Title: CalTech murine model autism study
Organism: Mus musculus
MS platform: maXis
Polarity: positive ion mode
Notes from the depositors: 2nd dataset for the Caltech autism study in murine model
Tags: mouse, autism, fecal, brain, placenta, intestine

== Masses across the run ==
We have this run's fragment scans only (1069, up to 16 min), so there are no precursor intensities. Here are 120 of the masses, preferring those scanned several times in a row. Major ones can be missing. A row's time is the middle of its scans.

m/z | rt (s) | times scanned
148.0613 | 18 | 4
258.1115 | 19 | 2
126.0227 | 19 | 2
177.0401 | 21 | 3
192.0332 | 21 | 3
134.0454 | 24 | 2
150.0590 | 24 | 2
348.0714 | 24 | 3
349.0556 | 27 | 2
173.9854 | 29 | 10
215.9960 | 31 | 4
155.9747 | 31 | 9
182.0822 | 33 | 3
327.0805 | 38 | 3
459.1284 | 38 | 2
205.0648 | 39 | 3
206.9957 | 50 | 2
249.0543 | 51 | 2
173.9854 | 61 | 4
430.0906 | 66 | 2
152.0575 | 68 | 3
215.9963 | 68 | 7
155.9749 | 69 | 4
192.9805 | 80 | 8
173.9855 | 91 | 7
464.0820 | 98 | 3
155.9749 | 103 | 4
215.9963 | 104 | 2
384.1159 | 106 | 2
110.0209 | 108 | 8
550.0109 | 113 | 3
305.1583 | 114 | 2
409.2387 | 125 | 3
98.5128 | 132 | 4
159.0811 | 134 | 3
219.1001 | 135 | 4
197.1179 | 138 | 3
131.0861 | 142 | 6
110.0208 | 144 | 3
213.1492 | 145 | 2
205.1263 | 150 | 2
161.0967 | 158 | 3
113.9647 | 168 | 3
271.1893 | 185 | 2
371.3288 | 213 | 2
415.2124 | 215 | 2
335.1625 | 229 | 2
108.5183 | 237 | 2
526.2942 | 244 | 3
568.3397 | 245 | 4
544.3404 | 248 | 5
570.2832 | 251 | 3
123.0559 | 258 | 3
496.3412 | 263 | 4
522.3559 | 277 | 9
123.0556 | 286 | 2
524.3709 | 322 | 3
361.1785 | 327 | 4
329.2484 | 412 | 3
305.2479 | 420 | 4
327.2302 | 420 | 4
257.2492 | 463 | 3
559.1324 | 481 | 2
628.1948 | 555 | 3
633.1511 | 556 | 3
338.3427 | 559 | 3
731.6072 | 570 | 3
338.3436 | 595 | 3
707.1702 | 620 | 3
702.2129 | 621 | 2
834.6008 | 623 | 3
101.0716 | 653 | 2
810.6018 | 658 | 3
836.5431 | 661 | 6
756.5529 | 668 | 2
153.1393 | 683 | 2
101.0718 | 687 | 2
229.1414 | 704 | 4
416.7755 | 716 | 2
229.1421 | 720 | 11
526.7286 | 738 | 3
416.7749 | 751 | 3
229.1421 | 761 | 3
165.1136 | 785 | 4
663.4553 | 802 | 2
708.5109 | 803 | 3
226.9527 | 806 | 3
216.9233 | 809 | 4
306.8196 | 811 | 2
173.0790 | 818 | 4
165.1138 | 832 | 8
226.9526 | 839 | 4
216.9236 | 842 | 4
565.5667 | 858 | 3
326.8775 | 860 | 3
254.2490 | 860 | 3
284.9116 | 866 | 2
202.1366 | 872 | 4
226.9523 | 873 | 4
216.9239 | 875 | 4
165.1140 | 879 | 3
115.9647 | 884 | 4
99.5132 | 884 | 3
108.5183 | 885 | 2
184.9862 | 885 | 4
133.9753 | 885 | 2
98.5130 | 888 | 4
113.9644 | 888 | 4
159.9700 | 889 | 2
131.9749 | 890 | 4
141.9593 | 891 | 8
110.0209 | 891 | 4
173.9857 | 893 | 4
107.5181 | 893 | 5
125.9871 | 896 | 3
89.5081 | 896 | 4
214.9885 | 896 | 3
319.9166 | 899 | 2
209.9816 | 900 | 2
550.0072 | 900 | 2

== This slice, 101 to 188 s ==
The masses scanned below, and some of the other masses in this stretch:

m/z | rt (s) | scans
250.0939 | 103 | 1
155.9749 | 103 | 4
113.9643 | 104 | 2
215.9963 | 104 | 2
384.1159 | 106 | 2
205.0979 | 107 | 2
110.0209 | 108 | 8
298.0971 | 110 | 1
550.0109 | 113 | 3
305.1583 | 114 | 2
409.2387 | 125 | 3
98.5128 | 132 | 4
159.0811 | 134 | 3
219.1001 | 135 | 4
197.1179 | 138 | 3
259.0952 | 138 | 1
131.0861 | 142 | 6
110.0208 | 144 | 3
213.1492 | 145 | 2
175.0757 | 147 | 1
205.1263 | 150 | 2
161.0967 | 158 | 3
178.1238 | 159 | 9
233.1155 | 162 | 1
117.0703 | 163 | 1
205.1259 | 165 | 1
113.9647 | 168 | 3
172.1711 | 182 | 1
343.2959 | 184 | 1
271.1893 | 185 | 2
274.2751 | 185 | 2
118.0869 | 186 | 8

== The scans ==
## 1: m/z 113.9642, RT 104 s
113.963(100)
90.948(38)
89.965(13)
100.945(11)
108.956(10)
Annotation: Likely iron adduct ion: FeC2H4NO+. Confidence 0.96.

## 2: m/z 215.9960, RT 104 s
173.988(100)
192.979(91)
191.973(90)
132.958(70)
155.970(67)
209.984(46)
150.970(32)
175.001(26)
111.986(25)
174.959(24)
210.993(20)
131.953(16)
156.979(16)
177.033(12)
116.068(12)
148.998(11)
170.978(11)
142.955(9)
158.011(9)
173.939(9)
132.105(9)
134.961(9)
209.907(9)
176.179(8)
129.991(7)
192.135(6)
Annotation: Likely inorganic or metal-containing ion. Confidence 0.80.

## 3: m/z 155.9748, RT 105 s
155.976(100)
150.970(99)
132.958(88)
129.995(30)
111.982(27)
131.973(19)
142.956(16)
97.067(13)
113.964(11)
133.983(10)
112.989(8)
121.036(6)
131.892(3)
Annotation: Likely inorganic or metal-containing ion. Confidence 0.80.

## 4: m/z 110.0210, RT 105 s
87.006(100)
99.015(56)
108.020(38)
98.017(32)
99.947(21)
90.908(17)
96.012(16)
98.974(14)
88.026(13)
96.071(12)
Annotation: Likely inorganic or metal-containing ion. A better scan would help confirm this. Confidence 0.90.

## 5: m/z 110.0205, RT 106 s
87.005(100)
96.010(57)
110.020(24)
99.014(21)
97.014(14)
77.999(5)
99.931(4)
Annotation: Likely inorganic or metal-containing ion. A better scan would help confirm this. Confidence 0.89.

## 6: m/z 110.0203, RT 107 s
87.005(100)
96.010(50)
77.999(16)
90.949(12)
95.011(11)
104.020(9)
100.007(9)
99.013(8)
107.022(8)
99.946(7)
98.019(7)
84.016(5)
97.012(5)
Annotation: Likely inorganic or metal-containing ion. A better scan would help confirm this. Confidence 0.90.

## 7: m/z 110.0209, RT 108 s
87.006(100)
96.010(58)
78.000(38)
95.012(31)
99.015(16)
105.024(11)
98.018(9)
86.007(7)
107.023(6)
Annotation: Likely inorganic or metal-containing ion. Confidence 0.81.

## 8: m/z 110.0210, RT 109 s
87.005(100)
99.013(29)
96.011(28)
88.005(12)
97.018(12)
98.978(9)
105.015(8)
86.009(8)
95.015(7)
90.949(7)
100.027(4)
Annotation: Likely inorganic or metal-containing ion. A better scan would help confirm this. Confidence 0.90.

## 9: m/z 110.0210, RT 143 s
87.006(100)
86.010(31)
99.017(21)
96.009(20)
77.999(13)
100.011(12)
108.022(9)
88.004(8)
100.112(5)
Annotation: Likely inorganic or metal-containing ion. A better scan would help confirm this. Confidence 0.90.

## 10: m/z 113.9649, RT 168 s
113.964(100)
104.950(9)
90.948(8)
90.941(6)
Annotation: Likely iron adduct ion: FeC2H4NO+. A better scan would help confirm this. Confidence 0.94.

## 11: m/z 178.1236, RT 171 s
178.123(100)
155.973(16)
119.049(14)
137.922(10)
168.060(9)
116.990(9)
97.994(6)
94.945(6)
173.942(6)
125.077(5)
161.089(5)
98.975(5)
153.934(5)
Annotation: Tentative composition C11H16NO+. A better scan would help confirm this.

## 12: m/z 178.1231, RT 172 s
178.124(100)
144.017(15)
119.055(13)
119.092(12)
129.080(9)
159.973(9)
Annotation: Tentative composition C11H16NO+. A better scan would help confirm this.

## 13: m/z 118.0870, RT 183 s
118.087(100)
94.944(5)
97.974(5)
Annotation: Tentative composition C5H12NO2+. A better scan would help confirm this.

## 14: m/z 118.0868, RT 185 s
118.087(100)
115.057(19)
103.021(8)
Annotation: Tentative composition C5H12NO2+. A better scan would help confirm this.

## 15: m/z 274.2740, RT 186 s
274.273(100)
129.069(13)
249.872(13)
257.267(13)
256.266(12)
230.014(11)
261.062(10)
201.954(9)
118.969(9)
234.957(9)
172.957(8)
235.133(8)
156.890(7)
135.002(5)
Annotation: Tentative composition C16H36NO2+.

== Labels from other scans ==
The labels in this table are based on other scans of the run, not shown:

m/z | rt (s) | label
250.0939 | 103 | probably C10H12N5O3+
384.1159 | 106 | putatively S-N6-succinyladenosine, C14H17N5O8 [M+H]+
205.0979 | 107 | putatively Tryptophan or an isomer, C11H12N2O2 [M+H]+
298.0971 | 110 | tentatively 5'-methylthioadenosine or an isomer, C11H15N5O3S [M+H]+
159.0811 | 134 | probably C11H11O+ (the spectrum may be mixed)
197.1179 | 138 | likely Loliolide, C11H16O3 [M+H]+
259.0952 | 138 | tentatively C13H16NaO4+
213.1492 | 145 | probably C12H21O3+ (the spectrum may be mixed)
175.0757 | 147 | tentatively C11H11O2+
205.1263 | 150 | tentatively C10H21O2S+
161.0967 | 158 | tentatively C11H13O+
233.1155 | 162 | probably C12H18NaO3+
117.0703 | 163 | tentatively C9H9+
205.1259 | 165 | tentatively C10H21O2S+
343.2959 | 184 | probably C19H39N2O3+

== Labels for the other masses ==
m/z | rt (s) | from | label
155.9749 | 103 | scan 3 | probably an inorganic or metal-containing ion
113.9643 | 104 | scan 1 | probably an iron adduct ion
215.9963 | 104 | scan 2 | probably an inorganic or metal-containing ion
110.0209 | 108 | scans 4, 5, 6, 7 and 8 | probably an inorganic or metal-containing ion
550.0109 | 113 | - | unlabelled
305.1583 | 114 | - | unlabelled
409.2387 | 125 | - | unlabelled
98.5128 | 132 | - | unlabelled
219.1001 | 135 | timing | probably [M+Na]+ of the molecule that gives 197.1179 (likely Loliolide)
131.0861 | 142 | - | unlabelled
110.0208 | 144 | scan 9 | probably an inorganic or metal-containing ion
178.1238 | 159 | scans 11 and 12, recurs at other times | tentatively C11H16NO+ (perhaps background, or a peak's tail)
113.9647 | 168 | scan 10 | probably an iron adduct ion
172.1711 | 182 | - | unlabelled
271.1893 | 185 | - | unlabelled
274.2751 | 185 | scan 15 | tentatively C16H36NO2+
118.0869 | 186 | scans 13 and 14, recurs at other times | tentatively C5H12NO2+ (perhaps background, or a peak's tail)

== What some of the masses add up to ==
- At 138 s, 2 masses probably come from one molecule, likely Loliolide (C11H16O3): 197.1179 [M+H]+ and 219.1001 [M+Na]+.